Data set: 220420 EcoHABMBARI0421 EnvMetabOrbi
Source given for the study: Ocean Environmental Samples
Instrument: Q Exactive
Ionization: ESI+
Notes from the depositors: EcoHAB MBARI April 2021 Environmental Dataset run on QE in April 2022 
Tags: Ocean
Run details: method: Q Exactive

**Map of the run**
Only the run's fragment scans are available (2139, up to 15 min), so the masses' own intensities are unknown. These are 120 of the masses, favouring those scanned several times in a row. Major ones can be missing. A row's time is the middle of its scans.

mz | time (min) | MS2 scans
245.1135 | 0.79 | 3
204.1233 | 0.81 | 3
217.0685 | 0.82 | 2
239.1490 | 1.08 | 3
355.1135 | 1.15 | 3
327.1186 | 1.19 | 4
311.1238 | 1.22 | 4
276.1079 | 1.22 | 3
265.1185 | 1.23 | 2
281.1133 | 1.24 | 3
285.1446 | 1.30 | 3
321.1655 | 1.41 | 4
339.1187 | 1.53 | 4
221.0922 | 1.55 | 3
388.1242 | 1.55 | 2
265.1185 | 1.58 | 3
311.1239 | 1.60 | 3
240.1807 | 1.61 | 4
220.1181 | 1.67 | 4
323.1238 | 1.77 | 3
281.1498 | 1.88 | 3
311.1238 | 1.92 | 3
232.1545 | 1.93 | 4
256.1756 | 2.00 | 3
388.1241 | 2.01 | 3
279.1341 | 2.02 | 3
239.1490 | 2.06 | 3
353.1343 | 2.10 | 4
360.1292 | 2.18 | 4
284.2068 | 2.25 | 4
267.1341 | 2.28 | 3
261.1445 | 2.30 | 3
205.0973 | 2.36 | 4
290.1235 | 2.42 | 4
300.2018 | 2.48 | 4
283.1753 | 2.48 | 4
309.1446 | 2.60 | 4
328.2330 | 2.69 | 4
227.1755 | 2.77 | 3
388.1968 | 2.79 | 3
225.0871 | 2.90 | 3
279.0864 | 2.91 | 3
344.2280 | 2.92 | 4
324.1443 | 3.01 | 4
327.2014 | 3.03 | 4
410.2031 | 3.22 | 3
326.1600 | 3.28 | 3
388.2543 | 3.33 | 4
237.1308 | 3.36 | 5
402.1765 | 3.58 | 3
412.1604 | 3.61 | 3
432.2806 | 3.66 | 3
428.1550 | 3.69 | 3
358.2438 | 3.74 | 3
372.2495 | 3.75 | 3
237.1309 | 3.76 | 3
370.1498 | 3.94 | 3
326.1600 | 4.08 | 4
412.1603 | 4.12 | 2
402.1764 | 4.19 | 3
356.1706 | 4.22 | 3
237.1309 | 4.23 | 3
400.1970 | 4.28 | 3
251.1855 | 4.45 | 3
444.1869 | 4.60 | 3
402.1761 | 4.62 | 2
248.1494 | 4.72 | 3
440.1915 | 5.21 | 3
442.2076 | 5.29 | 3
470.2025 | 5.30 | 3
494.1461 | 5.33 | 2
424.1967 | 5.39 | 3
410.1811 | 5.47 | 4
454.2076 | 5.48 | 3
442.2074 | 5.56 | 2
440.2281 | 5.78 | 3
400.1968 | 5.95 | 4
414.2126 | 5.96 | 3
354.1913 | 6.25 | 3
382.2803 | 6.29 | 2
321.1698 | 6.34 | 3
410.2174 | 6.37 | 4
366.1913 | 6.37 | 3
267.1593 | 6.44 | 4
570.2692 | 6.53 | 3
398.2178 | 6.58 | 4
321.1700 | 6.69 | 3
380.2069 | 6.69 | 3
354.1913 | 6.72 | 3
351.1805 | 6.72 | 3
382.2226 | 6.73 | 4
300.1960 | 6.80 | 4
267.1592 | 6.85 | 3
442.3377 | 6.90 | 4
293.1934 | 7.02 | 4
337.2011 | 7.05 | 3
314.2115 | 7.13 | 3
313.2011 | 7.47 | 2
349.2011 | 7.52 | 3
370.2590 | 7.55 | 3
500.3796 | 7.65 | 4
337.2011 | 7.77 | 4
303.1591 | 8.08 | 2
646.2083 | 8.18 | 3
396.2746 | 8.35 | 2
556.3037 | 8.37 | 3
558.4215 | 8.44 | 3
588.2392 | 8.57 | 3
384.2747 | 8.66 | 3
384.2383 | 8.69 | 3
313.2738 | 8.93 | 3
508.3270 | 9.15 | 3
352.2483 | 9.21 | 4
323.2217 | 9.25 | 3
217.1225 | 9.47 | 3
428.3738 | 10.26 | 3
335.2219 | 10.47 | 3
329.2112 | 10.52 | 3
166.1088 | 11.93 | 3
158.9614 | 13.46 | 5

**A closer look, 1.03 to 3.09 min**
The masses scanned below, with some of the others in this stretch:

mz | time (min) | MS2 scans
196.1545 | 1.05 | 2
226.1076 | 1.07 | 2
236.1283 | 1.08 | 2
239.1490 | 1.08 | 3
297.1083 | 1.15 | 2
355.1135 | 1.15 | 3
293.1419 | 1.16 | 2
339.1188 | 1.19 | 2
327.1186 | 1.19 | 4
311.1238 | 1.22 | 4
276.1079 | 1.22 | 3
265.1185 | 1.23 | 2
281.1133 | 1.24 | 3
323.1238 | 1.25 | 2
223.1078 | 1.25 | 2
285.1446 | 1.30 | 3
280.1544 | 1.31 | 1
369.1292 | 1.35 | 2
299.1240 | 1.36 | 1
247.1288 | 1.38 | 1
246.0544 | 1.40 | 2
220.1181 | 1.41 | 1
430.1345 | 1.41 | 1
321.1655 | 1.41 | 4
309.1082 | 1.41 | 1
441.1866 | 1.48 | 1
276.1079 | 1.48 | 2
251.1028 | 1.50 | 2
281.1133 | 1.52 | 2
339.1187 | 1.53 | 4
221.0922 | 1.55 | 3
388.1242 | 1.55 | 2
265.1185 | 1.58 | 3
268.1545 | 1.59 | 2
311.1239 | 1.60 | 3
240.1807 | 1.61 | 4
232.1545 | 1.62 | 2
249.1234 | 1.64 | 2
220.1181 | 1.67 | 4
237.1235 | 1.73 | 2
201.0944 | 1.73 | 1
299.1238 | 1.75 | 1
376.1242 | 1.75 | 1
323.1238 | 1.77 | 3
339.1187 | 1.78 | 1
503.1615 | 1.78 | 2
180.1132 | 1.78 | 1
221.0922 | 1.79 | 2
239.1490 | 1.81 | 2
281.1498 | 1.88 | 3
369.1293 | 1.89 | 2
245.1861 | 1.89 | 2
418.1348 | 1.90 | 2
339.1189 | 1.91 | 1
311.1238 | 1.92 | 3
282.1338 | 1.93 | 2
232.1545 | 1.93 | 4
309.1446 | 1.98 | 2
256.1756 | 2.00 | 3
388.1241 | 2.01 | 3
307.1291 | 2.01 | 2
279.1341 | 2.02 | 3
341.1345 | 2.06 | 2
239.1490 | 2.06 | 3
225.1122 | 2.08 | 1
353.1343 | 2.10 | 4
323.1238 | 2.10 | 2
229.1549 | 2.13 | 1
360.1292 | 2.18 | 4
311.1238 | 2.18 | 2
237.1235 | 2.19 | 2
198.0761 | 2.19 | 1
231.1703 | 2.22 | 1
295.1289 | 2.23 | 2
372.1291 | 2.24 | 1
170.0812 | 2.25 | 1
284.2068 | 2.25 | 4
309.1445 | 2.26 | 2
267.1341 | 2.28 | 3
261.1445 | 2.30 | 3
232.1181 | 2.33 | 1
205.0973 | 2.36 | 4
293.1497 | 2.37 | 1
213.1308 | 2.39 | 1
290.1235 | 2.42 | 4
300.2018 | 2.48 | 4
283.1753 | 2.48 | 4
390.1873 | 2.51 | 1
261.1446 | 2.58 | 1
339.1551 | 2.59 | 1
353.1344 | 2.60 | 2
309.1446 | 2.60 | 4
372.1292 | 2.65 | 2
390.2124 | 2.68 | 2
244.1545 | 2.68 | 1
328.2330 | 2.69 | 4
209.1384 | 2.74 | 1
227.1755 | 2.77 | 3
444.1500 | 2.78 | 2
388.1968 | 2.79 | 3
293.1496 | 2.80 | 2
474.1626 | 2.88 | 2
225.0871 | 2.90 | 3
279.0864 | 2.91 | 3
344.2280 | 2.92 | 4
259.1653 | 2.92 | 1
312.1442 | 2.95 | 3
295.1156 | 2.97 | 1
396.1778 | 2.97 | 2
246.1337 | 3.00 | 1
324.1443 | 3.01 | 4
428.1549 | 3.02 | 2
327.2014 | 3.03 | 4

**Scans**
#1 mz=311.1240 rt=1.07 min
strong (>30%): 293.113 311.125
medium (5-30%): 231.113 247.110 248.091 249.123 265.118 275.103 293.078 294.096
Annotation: C14H19N2O6+; most likely C14H18N2O6 as [M+H]+. No structure assigned. (p = 0.86).
Annotated peaks:
- 311.125 precursor
- 293.113 C14H17N2O5+ (loss of H2O)
- 275.103 C14H15N2O4+ (loss of 2 H2O)
- 265.118 C13H17N2O4+ (loss of CH2O2)
- 249.123 C13H17N2O3+ (loss of CH2O3)
- 231.113 C13H15N2O2+ (loss of CH4O4)

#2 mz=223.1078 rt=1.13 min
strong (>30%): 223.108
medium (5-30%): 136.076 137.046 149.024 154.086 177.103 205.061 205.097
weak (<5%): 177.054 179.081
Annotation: The ion is C11H15N2O3+. (p = 1.00).
Annotated peaks:
- 223.108 precursor
- 205.097 C11H13N2O2+ (loss of H2O)
- 179.081 C9H11N2O2+ (loss of C2H4O)
- 177.103 C10H13N2O+ (loss of CH2O2)
- 177.054 C10H9O3+ (loss of CH6N2)
- 154.086 C8H12NO2+ (loss of C3H3NO)
- 149.024 C8H5O3+ (loss of C3H10N2)
- 136.076 C8H10NO+ (loss of C3H5NO2)

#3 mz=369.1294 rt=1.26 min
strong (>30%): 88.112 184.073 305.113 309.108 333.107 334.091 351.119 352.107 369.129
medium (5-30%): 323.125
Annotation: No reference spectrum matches. No formula scored well. Neutral losses: H2O to 351.119, 2 H2O to 333.107, C2H4O2 to 309.108, CH2O2 + H2O to 305.113. By mass alone: 88.112 C5H14N+.

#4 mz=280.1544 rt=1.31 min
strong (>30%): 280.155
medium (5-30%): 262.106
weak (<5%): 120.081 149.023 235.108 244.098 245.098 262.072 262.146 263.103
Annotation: The ion is C15H22NO4+. (p = 0.95).
Annotated peaks:
- 280.155 precursor
- 149.023 C8H5O3+ (loss of C7H17NO)
- 120.081 C8H10N+ (loss of C7H12O4)

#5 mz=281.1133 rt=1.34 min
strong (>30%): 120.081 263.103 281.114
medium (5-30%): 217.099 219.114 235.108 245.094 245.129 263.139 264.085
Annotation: C13H17N2O5+; most likely C13H16N2O5 as [M+H]+. No structure assigned. (p = 0.87).
Annotated peaks:
- 281.114 precursor
- 263.103 C13H15N2O4+ (loss of H2O)
- 235.108 C12H15N2O3+ (loss of CH2O2)
- 120.081 C8H10N+ (loss of C5H7NO5)

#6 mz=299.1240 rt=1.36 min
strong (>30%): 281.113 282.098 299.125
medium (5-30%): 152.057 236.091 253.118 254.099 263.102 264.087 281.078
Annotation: The ion is C13H19N2O6+. (p = 0.99).
Annotated peaks:
- 299.125 precursor
- 281.113 C13H17N2O5+ (loss of H2O)
- 264.087 C13H14NO5+ (loss of H2O + NH3)
- 253.118 C12H17N2O4+ (loss of CH2O2)
- 236.091 C12H14NO4+ (loss of CH5NO2)

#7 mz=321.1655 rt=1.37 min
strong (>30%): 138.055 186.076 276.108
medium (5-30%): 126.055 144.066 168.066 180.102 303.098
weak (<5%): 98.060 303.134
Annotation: The ion is C13H25N2O7+. (p = 1.00). Likely class: Organooxygen compounds.
Annotated peaks:
- 276.108 C11H18NO7+ (loss of C2H7N)
- 186.076 C8H12NO4+ (loss of C5H13NO3)
- 180.102 C10H14NO2+
- 168.066 C8H10NO3+
- 144.066 C6H10NO3+ (loss of C7H15NO4)
- 138.055 C7H8NO2+
- 126.055 C6H8NO2+ (loss of C7H17NO5)
- 98.060 C5H8NO+

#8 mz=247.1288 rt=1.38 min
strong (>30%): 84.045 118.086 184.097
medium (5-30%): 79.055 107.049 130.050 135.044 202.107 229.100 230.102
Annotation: [M+H]+ of C10H18N2O5; best candidate, uncertain: gamma-glutamylvaline, CC(C)C(NC(=O)CCC(N)C(=O)O)C(=O)O. (p = 0.68). Likely class: Carboxylic acids and derivatives.
Annotated peaks:
- 230.102 C10H16NO5+ (loss of NH3)
- 202.107 C9H16NO4+ (loss of CH3NO)
- 184.097 C9H14NO3+ (loss of CH5NO2)
- 135.044 C8H7O2+
- 130.050 C5H8NO3+ (loss of C5H11NO2)
- 118.086 C5H12NO2+ (loss of C5H7NO3)
- 107.049 C7H7O+
- 84.045 C4H6NO+ (loss of C6H13NO4)
- 79.055 C6H7+ (loss of C4H12N2O5)
Chance of each structure for C10H18N2O5 [M+H]+:
- gamma-glutamylvaline, CC(C)C(NC(=O)CCC(N)C(=O)O)C(=O)O: 0.68
- 2-amino-5-[[(1S)-1-carboxybutyl]amino]-5-oxopentanoic acid, CCCC(NC(=O)CCC(N)C(=O)O)C(=O)O: 0.08
- not listed: 0.24

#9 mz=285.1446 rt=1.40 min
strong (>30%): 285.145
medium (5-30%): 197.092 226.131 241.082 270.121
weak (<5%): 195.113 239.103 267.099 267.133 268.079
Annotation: C13H20N2O5, seen as [M+H]+; assigned to Palythene, CC=CNC1=C(OC)C(=NCC(=O)O)CC(O)(CO)C1. (p = 0.95).
Annotated peaks:
- 285.145 precursor
- 270.121 C12H18N2O5+•
- 241.082 C10H13N2O5+ (loss of C3H8)
- 239.103 C11H15N2O4+ (loss of C2H6O)
- 226.131 C11H18N2O3+•
- 197.092 C9H13N2O3+ (loss of C4H8O2)
- 195.113 C10H15N2O2+ (loss of C3H6O3)
Chance of each structure for C13H20N2O5 [M+H]+:
- Palythene, CC=CNC1=C(OC)C(=NCC(=O)O)CC(O)(CO)C1: 0.95
- not listed: 0.05

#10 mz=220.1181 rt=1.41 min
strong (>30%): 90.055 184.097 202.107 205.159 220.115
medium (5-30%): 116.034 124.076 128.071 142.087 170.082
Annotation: Likely pantothenic acid, CC(C)(CO)C(O)C(=O)NCCC(=O)O (C9H17NO5, [M+H]+). (p = 0.77).
Annotated peaks:
- 202.107 C9H16NO4+ (loss of H2O)
- 184.097 C9H14NO3+ (loss of 2 H2O)
- 170.082 C8H12NO3+
- 142.087 C7H12NO2+ (loss of C2H6O3)
- 128.071 C6H10NO2+ (loss of C3H8O3)
- 124.076 C7H10NO+
- 116.034 C4H6NO3+ (*C(=O)NCCC(=O)O)
- 90.055 C3H8NO2+ (loss of C6H10O3)
Chance of each structure for C9H17NO5 [M+H]+:
- pantothenic acid, CC(C)(CO)C(O)C(=O)NCCC(=O)O: 0.77
- 2-[(2,4-dihydroxy-3,3-dimethylbutanoyl)amino]propanoic acid, CC(NC(=O)C(O)C(C)(C)CO)C(=O)O: 0.07
- not listed: 0.16

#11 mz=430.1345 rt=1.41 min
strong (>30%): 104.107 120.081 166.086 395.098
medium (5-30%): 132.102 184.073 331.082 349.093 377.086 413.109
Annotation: The ion is C18H24NO11+. (p = 0.99).
Annotated peaks:
- 413.109 C18H21O11+ (loss of NH3)
- 395.098 C18H19O10+ (loss of H2O + NH3)
- 331.082 C17H15O7+
- 166.086 C9H12NO2+

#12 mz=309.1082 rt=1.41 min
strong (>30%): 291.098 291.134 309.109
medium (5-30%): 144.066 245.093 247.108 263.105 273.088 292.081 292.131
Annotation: C14H17N2O6+; most likely C14H16N2O6 as [M+H]+. No structure assigned. (p = 0.86).
Annotated peaks:
- 309.109 precursor
- 292.081 C14H14NO6+ (loss of NH3)
- 291.098 C14H15N2O5+ (loss of H2O)
- 273.088 C14H13N2O4+ (loss of 2 H2O)
- 247.108 C13H15N2O3+ (loss of CH2O3)
- 245.093 C13H13N2O3+ (loss of CH2O2 + H2O)
- 144.066 C6H10NO3+ (loss of C8H7NO3)

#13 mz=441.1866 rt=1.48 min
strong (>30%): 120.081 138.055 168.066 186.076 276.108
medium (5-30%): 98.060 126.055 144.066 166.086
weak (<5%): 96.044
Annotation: C20H29N2O9+; most likely C20H28N2O9 as [M+H]+. No structure assigned. (p = 1.00).
Annotated peaks:
- 276.108 C11H18NO7+ (loss of C9H11NO2)
- 186.076 C8H12NO4+
- 168.066 C8H10NO3+
- 166.086 C9H12NO2+
- 144.066 C6H10NO3+
- 138.055 C7H8NO2+
- 126.055 C6H8NO2+
- 120.081 C8H10N+
- 98.060 C5H8NO+

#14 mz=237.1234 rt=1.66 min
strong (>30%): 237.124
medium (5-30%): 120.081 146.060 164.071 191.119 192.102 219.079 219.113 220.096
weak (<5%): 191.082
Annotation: The ion is C12H17N2O3+. (p = 1.00).
Annotated peaks:
- 237.124 precursor
- 220.096 C12H14NO3+ (loss of NH3)
- 219.113 C12H15N2O2+ (loss of H2O)
- 192.102 C11H14NO2+ (loss of CH3NO)
- 191.119 C11H15N2O+ (loss of CH2O2)
- 191.082 C10H11N2O2+ (loss of C2H6O)
- 164.071 C9H10NO2+ (loss of C3H7NO)
- 146.060 C9H8NO+ (loss of C3H9NO2)
- 120.081 C8H10N+ (loss of C4H7NO3)

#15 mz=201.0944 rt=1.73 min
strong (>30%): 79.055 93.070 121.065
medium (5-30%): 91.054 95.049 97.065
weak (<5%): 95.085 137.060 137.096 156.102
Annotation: The ion is C10H17O2S+. (p = 0.99).
Annotated peaks:
- 121.065 C8H9O+
- 97.065 C6H9O+ (loss of C4H8OS)
- 95.049 C6H7O+ (loss of C4H10OS)
- 93.070 C7H9+ (loss of C3H8O2S)
- 91.054 C7H7+
- 79.055 C6H7+ (loss of C4H10O2S)

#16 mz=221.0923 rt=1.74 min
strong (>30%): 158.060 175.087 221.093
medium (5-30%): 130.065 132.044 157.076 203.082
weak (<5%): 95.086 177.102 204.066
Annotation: The ion is C11H13N2O3+. (p = 1.00). Likely class: Indoles and derivatives.
Annotated peaks:
- 221.093 precursor
- 204.066 C11H10NO3+ (loss of NH3)
- 203.082 C11H11N2O2+ (loss of H2O)
- 175.087 C10H11N2O+ (loss of CH2O2)
- 158.060 C10H8NO+ (loss of CH5NO2)
- 157.076 C10H9N2+ (loss of CH2O2 + H2O)
- 132.044 C8H6NO+ (loss of C3H7NO2)
- 130.065 C9H8N+ (loss of C2H5NO3)

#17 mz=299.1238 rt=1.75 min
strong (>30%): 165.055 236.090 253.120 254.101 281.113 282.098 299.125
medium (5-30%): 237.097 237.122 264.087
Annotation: The ion is C13H19N2O6+. (p = 0.98).
Annotated peaks:
- 299.125 precursor
- 282.098 C13H16NO6+ (loss of NH3)
- 281.113 C13H17N2O5+ (loss of H2O)
- 264.087 C13H14NO5+ (loss of H2O + NH3)
- 165.055 C9H9O3+ (loss of C4H10N2O3)

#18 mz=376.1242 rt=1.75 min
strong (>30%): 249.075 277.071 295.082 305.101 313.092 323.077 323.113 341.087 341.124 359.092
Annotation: C15H22NO10+; most likely C15H18O10 as [M+NH4]+. No structure assigned. (p = 0.96).
Annotated peaks:
- 341.087 C15H17O9+ (loss of H2O + NH3)
- 323.077 C15H15O8+ (loss of 2 H2O + NH3)
- 313.092 C14H17O8+ (loss of CH5NO2)
- 295.082 C14H15O7+
- 277.071 C14H13O6+
- 249.075 C13H13O5+

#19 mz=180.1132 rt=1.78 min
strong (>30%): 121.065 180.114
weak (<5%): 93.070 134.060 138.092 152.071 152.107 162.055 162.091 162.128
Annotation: C9H14N3O+; most likely C9H13N3O as [M+H]+. No structure assigned. (p = 0.86).
Annotated peaks:
- 180.114 precursor
- 121.065 C8H9O+ (loss of CH5N3)

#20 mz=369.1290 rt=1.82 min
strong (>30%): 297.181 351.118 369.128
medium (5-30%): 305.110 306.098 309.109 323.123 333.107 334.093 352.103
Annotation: Ion formula probably C16H21N2O8+. (p = 0.72).
Annotated peaks:
- 369.128 precursor
- 352.103 C16H18NO8+ (loss of NH3)
- 351.118 C16H19N2O7+ (loss of H2O)
- 334.093 C16H16NO7+ (loss of H2O + NH3)
- 323.123 C15H19N2O6+ (loss of CH2O2)
- 309.109 C14H17N2O6+ (loss of C2H4O2)
- 306.098 C15H16NO6+ (loss of CH5NO2)

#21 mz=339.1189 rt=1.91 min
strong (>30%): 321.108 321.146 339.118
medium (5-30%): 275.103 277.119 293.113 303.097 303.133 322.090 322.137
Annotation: The ion is C15H19N2O7+. (p = 0.95).
Annotated peaks:
- 339.118 precursor
- 321.108 C15H17N2O6+ (loss of H2O)
- 303.097 C15H15N2O5+ (loss of 2 H2O)
- 293.113 C14H17N2O5+ (loss of CH2O2)
- 277.119 C14H17N2O4+ (loss of CH2O3)
- 275.103 C14H15N2O4+ (loss of CH2O2 + H2O)

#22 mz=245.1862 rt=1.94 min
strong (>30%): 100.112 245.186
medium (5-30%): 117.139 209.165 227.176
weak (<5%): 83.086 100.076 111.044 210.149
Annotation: C12H25N2O3+; most likely C12H24N2O3 as [M+H]+. No structure assigned. (p = 0.99).
Annotated peaks:
- 245.186 precursor
- 227.176 C12H23N2O2+ (loss of H2O)
- 209.165 C12H21N2O+ (loss of 2 H2O)
- 117.139 C6H17N2+ (loss of C6H8O3)
- 100.112 C6H14N+ (loss of C6H11NO3)
Chance of each structure for C12H24N2O3 [M+H]+:
- 6-(6-aminohexylamino)-6-oxohexanoic acid, NCCCCCCNC(=O)CCCCC(=O)O (in silico): 0.22
- not listed: 0.78

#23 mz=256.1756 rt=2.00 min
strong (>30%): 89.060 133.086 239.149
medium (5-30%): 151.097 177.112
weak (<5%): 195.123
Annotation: C10H22O6, seen as [M+NH4]+; assigned to pentaethylene glycol, OCCOCCOCCOCCOCCO. (p = 0.91). Likely class: Organooxygen compounds.
Annotated peaks:
- 239.149 C10H23O6+ (loss of NH3)
- 195.123 C8H19O5+ (*OCCOCCOCCOCCO)
- 177.112 C8H17O4+ (*CCOCCOCCOCCO)
- 151.097 C6H15O4+ (*OCCOCCOCCO)
- 133.086 C6H13O3+ (*CCOCCOCCO)
- 89.060 C4H9O2+ (*CCOCCO)
Chance of each structure for C10H22O6 [M+NH4]+:
- pentaethylene glycol, OCCOCCOCCOCCOCCO: 0.91
- not listed: 0.09

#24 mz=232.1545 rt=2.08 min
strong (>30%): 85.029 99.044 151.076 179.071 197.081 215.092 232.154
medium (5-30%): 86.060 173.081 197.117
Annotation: The ion is C11H22NO4+. (p = 0.98).
Annotated peaks:
- 232.154 precursor
- 197.117 C11H17O3+ (loss of H2O + NH3)
- 173.081 C8H13O4+ (loss of C3H9N)
- 151.076 C9H11O2+
- 99.044 C5H7O2+ (loss of C6H15NO2)
- 86.060 C4H8NO+ (loss of C7H14O3)
- 85.029 C4H5O2+ (loss of C7H17NO2)

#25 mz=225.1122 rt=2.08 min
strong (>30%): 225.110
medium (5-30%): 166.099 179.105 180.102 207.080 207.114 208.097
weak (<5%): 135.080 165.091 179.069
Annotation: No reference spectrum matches. No formula scored well. Neutral losses: C2H4O2 to 165.091. By mass alone: 135.080 C9H11O+.

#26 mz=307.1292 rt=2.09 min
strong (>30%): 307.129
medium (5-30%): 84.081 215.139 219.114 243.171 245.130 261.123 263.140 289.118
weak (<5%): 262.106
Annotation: Ion formula probably C15H19N2O5+. (p = 0.77).
Annotated peaks:
- 307.129 precursor
- 289.118 C15H17N2O4+ (loss of H2O)
- 263.140 C14H19N2O3+ (loss of CO2)
- 261.123 C14H17N2O3+ (loss of CH2O2)
- 245.130 C14H17N2O2+ (loss of CH2O3)
- 84.081 C5H10N+

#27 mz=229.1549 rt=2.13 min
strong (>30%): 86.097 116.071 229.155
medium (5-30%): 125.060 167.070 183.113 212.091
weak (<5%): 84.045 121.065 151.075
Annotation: C11H21N2O3+; most likely C11H20N2O3 as [M+H]+. No structure assigned. (p = 0.99). Likely class: Carboxylic acids and derivatives.
Annotated peaks:
- 229.155 precursor
- 183.113 C9H15N2O2+ (loss of C2H6O)
- 151.075 C9H11O2+
- 125.060 C7H9O2+ (loss of C4H12N2O)
- 121.065 C8H9O+
- 116.071 C5H10NO2+ (loss of C6H11NO)
- 86.097 C5H12N+ (loss of C6H9NO3)
- 84.045 C4H6NO+ (loss of C7H15NO2)
Chance of each structure for C11H20N2O3 [M+H]+:
- Leucylproline, CC(C)CC(N)C(=O)N1CCCC1C(=O)O: 0.15
- H-Ile-Pro-OH, CCC(C)C(N)C(=O)N1CCCC1C(=O)O: 0.07
- not listed: 0.78

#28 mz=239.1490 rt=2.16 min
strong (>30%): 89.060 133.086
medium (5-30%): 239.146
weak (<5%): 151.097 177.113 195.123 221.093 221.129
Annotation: Comes out with scan 23, and together they fit one molecule, C10H22O6, as [M+NH4]+ there and [M+H]+ here. So this ion is probably C10H23O6+.
Annotated peaks:
- 239.146 precursor
- 133.086 C6H13O3+ (loss of C4H10O3)
- 89.060 C4H9O2+ (loss of C6H14O4)

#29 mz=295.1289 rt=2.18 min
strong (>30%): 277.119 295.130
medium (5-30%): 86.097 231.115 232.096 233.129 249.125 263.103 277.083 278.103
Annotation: C14H19N2O5+; most likely C14H18N2O5 as [M+H]+. No structure assigned. (p = 0.78).
Annotated peaks:
- 295.130 precursor
- 278.103 C14H16NO5+ (loss of NH3)
- 277.119 C14H17N2O4+ (loss of H2O)
- 263.103 C13H15N2O4+ (loss of CH4O)
- 249.125 C13H17N2O3+ (loss of CH2O2)
- 233.129 C13H17N2O2+ (loss of CH2O3)
- 232.096 C13H14NO3+ (loss of CH5NO2)
- 86.097 C5H12N+

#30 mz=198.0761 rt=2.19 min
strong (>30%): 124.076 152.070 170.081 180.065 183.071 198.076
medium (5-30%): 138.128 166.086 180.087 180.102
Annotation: The ion is C9H12NO4+. (p = 0.99).
Annotated peaks:
- 198.076 precursor
- 180.065 C9H10NO3+ (loss of H2O)
- 170.081 C8H12NO3+ (loss of CO)
- 152.070 C8H10NO2+ (loss of CH2O2)
- 124.076 C7H10NO+ (loss of C2H2O3)

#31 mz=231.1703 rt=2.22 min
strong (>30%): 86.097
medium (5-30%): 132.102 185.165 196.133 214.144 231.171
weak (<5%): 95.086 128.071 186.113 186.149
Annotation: The ion is C11H23N2O3+. (p = 1.00).
Annotated peaks:
- 231.171 precursor
- 214.144 C11H20NO3+ (loss of NH3)
- 196.133 C11H18NO2+ (loss of H2O + NH3)
- 185.165 C10H21N2O+ (loss of CH2O2)
- 132.102 C6H14NO2+ (loss of C5H9NO)
- 86.097 C5H12N+ (loss of C6H11NO3)

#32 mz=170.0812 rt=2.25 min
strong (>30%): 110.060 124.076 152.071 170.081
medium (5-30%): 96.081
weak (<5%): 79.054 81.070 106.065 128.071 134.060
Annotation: The ion is C8H12NO3+. (p = 1.00).
Annotated peaks:
- 170.081 precursor
- 152.071 C8H10NO2+ (loss of H2O)
- 128.071 C6H10NO2+ (loss of C2H2O)
- 124.076 C7H10NO+ (loss of CH2O2)
- 110.060 C6H8NO+ (loss of C2H4O2)
- 96.081 C6H10N+ (loss of C2H2O3)

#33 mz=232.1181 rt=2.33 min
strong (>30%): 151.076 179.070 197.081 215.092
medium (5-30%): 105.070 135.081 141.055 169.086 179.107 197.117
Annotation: C10H18NO5+; most likely C10H14O5 as [M+NH4]+. No structure assigned. (p = 0.95).
Annotated peaks:
- 215.092 C10H15O5+ (loss of NH3)
- 197.081 C10H13O4+ (loss of H2O + NH3)
- 179.070 C10H11O3+ (loss of 2 H2O + NH3)
- 169.086 C9H13O3+ (loss of CH5NO2)
- 151.076 C9H11O2+
- 141.055 C7H9O3+ (loss of C3H9NO2)
- 135.081 C9H11O+
- 105.070 C8H9+

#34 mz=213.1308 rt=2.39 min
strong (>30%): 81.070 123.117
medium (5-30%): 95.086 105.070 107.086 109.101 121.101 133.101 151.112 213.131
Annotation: The ion is C12H21OS+. (p = 0.99).
Annotated peaks:
- 213.131 precursor
- 151.112 C10H15O+ (loss of C2H6S)
- 133.101 C10H13+
- 123.117 C9H15+ (loss of C3H6OS)
- 121.101 C9H13+ (loss of C3H8OS)
- 109.101 C8H13+ (loss of C4H8OS)
- 107.086 C8H11+ (loss of C4H10OS)
- 105.070 C8H9+
- 95.086 C7H11+ (loss of C5H10OS)
- 81.070 C6H9+ (loss of C6H12OS)
Chance of each structure:
- S-ethyl (2E)-3,7-dimethylocta-2,6-dienethioate, CCSC(=O)C=C(C)CCC=C(C)C as [M+H]+: 0.08
- C[S+](C)C1C(=O)C2(C)CCC1C2(C)C as [M]+ (in silico): 0.03
- not listed: 0.89

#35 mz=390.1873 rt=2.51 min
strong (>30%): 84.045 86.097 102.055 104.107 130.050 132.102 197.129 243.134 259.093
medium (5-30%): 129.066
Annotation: C16H28N3O8+; most likely C16H27N3O8 as [M+H]+. No structure assigned. (p = 0.97).
Annotated peaks:
- 259.093 C10H15N2O6+ (loss of C6H13NO2)
- 243.134 C11H19N2O4+ (loss of C5H9NO4)
- 197.129 C10H17N2O2+ (loss of C6H11NO6)
- 132.102 C6H14NO2+
- 130.050 C5H8NO3+
- 129.066 C5H9N2O2+
- 104.107 C5H14NO+
- 102.055 C4H8NO2+
- 86.097 C5H12N+
- 84.045 C4H6NO+

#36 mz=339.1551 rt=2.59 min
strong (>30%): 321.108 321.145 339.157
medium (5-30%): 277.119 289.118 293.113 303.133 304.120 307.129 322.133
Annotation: Ion formula probably C16H23N2O6+. (p = 0.55).
Annotated peaks:
- 339.157 precursor
- 321.145 C16H21N2O5+ (loss of H2O)
- 307.129 C15H19N2O5+ (loss of CH4O)
- 303.133 C16H19N2O4+ (loss of 2 H2O)
- 293.113 C14H17N2O5+ (loss of C2H6O)
- 289.118 C15H17N2O4+
- 277.119 C14H17N2O4+ (loss of C2H6O2)
Chance of each structure for C16H22N2O6 [M+H]+:
- Pyriferine b, C=C1CCC(OC)C(=O)C1=C(O)C1(C)NC(=O)CCC(N)C(=O)O1: 0.11
- not listed: 0.89

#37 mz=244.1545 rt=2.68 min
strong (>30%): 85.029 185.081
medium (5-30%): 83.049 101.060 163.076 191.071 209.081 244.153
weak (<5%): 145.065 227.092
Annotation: acylcarnitine; CAR 5:1; C12H21NO4; [M+H]+.
Annotated peaks:
- 244.153 precursor
- 185.081 C9H13O4+ (loss of C3H9N)
- 163.076 C10H11O2+
- 101.060 C5H9O2+ (loss of C7H13NO2)
- 85.029 C4H5O2+ (loss of C8H17NO2)
- 83.049 C5H7O+ (loss of C7H15NO3)

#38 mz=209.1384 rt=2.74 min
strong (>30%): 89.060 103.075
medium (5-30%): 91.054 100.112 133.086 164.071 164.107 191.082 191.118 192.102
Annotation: C9H21O5+; most likely C9H20O5 as [M+H]+. No structure assigned. (p = 0.98).
Annotated peaks:
- 133.086 C6H13O3+ (loss of C3H8O2)
- 103.075 C5H11O2+ (loss of C4H10O3)
- 91.054 C7H7+
- 89.060 C4H9O2+ (loss of C5H12O3)
Chance of each structure for C9H20O5 [M+H]+:
- COCCOCCOCCOCCO: 0.44
- not listed: 0.56

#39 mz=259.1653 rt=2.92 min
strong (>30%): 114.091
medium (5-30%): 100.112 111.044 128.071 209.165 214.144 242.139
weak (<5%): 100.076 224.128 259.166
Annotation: C12H23N2O4+; most likely C12H22N2O4 as [M+H]+. No structure assigned. (p = 0.96).
Annotated peaks:
- 259.166 precursor
- 242.139 C12H20NO4+ (loss of NH3)
- 214.144 C11H20NO3+ (loss of CH3NO)
- 128.071 C6H10NO2+ (loss of C6H13NO2)
- 114.091 C6H12NO+ (loss of C6H11NO3)
- 111.044 C6H7O2+ (loss of C6H16N2O2)
- 100.112 C6H14N+ (loss of C6H9NO4)
Chance of each structure for C12H22N2O4 [M+H]+:
- NC(=O)CCCCC(=O)NCCCCCC(=O)O (in silico): 0.11
- not listed: 0.89

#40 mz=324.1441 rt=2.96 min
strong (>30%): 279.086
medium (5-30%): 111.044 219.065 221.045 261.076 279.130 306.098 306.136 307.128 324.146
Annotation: Ion formula probably C16H22NO6+. (p = 0.83).
Annotated peaks:
- 324.146 precursor
- 279.086 C14H15O6+ (loss of C2H7N)
- 261.076 C14H13O5+
- 221.045 C11H9O5+ (loss of C5H13NO)
- 219.065 C12H11O4+ (loss of C4H11NO2)
- 111.044 C6H7O2+

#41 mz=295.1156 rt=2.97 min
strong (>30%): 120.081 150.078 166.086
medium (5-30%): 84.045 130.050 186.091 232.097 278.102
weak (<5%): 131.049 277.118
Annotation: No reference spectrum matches. No formula scored well. By mass alone: 166.086 C9H12NO2+, 150.078 C6H8N5+, 130.050 C5H8NO3+, 120.081 C8H10N+, 84.045 C4H6NO+. Often a marker: 120.081 (phenylalanine immonium), 84.045 (glutamate or glutamine fragment); isomers are possible.

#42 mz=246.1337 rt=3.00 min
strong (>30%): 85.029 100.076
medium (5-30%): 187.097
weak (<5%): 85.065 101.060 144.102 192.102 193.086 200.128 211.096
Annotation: Level 3: CAR 4:1;O | C11H19NO5 | [M+H]+.
Annotated peaks:
- 187.097 C9H15O4+ (loss of C2H5NO)
- 100.076 C5H10NO+ (loss of C6H10O4)
- 85.029 C4H5O2+ (loss of C7H15NO3)

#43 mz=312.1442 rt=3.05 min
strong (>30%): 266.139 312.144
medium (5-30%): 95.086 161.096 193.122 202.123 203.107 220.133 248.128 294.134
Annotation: [M+H]+ of 3-Pyrrolidineacetic acid, 2-carboxy-4-[(1Z,3E,5R)-5-carboxy-1-methyl-1,3-hexadien-1-yl]-, (2S,3S,4S)- (C15H21NO6); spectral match. CC(=CC=CC(C)C(=O)O)C1CNC(C(=O)O)C1CC(=O)O.
Annotated peaks:
- 312.144 precursor
- 294.134 C15H20NO5+ (loss of H2O)
- 266.139 C14H20NO4+ (loss of CH2O2)
- 248.128 C14H18NO3+ (loss of CH2O2 + H2O)
- 220.133 C13H18NO2+ (loss of C2H4O4)
- 203.107 C13H15O2+ (loss of C2H7NO4)
- 202.123 C13H16NO+ (loss of C2H6O5)
- 193.122 C12H17O2+ (loss of C3H5NO4)
- 161.096 C11H13O+ (loss of C4H9NO5)
- 95.086 C7H11+

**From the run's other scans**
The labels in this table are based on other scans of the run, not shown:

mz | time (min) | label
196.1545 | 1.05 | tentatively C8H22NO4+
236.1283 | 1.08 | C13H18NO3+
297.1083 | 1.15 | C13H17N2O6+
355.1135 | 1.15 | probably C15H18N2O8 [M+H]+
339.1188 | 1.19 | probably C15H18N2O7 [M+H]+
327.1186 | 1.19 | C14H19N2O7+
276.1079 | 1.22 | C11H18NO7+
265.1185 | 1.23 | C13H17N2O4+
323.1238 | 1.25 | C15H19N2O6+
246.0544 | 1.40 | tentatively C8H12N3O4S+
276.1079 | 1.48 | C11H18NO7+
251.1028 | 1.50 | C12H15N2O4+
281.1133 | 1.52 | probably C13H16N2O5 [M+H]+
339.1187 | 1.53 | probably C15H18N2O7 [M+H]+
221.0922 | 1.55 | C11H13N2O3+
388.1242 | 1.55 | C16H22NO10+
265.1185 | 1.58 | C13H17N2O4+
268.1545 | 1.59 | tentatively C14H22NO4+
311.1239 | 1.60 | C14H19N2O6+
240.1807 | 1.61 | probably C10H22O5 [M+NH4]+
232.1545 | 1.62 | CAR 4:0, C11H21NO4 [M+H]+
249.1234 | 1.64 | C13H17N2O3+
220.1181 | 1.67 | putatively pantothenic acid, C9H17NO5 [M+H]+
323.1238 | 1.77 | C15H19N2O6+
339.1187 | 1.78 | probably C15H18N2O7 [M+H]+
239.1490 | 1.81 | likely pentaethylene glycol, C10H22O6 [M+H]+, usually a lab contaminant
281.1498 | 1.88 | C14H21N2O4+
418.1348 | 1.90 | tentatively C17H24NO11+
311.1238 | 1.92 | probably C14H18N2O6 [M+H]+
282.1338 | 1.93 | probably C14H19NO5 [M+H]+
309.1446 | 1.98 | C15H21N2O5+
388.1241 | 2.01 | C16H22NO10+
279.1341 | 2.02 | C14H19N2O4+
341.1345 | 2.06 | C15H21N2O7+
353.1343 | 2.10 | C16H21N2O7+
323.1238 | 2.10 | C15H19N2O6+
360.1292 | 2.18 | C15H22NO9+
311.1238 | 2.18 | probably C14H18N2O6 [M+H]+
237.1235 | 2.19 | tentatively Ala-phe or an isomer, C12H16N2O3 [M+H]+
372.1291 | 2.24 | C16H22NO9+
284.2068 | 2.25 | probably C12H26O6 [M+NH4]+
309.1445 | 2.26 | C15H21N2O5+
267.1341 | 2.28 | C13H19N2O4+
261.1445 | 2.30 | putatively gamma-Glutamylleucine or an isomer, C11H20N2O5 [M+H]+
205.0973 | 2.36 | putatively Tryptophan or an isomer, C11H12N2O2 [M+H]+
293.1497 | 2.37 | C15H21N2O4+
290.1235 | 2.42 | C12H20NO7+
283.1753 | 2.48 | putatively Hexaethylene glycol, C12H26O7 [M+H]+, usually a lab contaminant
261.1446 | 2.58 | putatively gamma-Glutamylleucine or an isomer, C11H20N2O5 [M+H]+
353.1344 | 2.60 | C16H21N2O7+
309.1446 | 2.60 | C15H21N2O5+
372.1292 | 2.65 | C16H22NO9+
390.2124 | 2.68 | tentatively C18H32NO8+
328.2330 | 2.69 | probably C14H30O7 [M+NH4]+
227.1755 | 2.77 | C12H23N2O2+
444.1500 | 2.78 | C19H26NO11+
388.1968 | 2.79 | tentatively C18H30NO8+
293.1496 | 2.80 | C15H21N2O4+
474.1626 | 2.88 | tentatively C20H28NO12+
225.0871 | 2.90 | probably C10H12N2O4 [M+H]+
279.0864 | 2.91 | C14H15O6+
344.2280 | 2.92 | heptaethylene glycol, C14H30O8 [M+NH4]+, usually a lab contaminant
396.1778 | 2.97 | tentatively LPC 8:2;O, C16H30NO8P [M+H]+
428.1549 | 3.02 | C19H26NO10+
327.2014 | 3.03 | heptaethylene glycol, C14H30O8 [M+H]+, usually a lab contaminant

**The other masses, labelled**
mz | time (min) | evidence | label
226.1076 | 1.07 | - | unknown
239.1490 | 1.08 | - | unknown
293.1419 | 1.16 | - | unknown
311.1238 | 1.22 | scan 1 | probably C14H18N2O6 [M+H]+
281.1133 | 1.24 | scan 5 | probably C13H16N2O5 [M+H]+
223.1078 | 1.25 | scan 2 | C11H15N2O3+
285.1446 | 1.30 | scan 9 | Palythene, C13H20N2O5 [M+H]+
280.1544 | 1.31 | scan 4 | C15H22NO4+
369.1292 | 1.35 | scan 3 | unknown
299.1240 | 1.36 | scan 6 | C13H19N2O6+
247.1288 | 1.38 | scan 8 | tentatively gamma-glutamylvaline, C10H18N2O5 [M+H]+
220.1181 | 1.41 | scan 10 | likely pantothenic acid, C9H17NO5 [M+H]+
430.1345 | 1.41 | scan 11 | C18H24NO11+
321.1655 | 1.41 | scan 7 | C13H25N2O7+
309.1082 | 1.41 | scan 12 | probably C14H16N2O6 [M+H]+
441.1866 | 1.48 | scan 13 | probably C20H28N2O9 [M+H]+
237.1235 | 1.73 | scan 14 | C12H17N2O3+
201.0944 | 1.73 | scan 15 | C10H17O2S+
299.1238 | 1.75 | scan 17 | C13H19N2O6+
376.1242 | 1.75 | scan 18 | probably C15H18O10 [M+NH4]+
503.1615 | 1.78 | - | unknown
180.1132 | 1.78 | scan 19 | probably C9H13N3O [M+H]+
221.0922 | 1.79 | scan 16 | C11H13N2O3+
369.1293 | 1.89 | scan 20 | tentatively C16H21N2O8+
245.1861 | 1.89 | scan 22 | probably C12H24N2O3 [M+H]+
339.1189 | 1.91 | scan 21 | C15H19N2O7+
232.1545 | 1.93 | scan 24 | C11H22NO4+
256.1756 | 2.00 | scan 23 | pentaethylene glycol, C10H22O6 [M+NH4]+, usually a lab contaminant
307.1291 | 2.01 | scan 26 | tentatively C15H19N2O5+
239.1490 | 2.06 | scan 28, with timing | probably [M+H]+ of the molecule that gives 256.1756 (pentaethylene glycol), usually a lab contaminant
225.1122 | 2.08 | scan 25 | unknown
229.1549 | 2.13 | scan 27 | probably C11H20N2O3 [M+H]+
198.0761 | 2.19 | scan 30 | C9H12NO4+
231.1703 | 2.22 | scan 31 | C11H23N2O3+
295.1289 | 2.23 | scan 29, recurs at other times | probably C14H18N2O5 [M+H]+ (perhaps background, or a peak's tail)
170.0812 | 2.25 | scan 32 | C8H12NO3+
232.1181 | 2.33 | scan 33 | probably C10H14O5 [M+NH4]+
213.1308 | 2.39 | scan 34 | C12H21OS+
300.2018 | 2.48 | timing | probably [M+NH4]+ of the molecule that gives 283.1753 (putatively Hexaethylene glycol), usually a lab contaminant
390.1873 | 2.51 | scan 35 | probably C16H27N3O8 [M+H]+
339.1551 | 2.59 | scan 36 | tentatively C16H23N2O6+
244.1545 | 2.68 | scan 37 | CAR 5:1, C12H21NO4 [M+H]+
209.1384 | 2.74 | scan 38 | probably C9H20O5 [M+H]+
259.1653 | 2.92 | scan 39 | probably C12H22N2O4 [M+H]+
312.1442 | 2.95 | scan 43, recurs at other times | putatively 3-Pyrrolidineacetic acid, 2-carboxy-4-[(1Z,3E,5R)-5-carboxy-1-methyl-1,3-hexadien-1-yl]-, (2S,3S,4S)-, C15H21NO6 [M+H]+ (perhaps background, or a peak's tail)
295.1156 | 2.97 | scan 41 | unknown
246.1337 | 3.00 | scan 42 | CAR 4:1;O, C11H19NO5 [M+H]+
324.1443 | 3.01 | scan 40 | tentatively C16H22NO6+

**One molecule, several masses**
- At 2.00 min, 2 masses probably come from one molecule, pentaethylene glycol (C10H22O6), usually a lab contaminant: 256.1756 [M+NH4]+ and 239.1490 [M+H]+.
- At 2.48 min, 2 masses probably come from one molecule, putatively Hexaethylene glycol (C12H26O7), usually a lab contaminant: 283.1753 [M+H]+ and 300.2018 [M+NH4]+.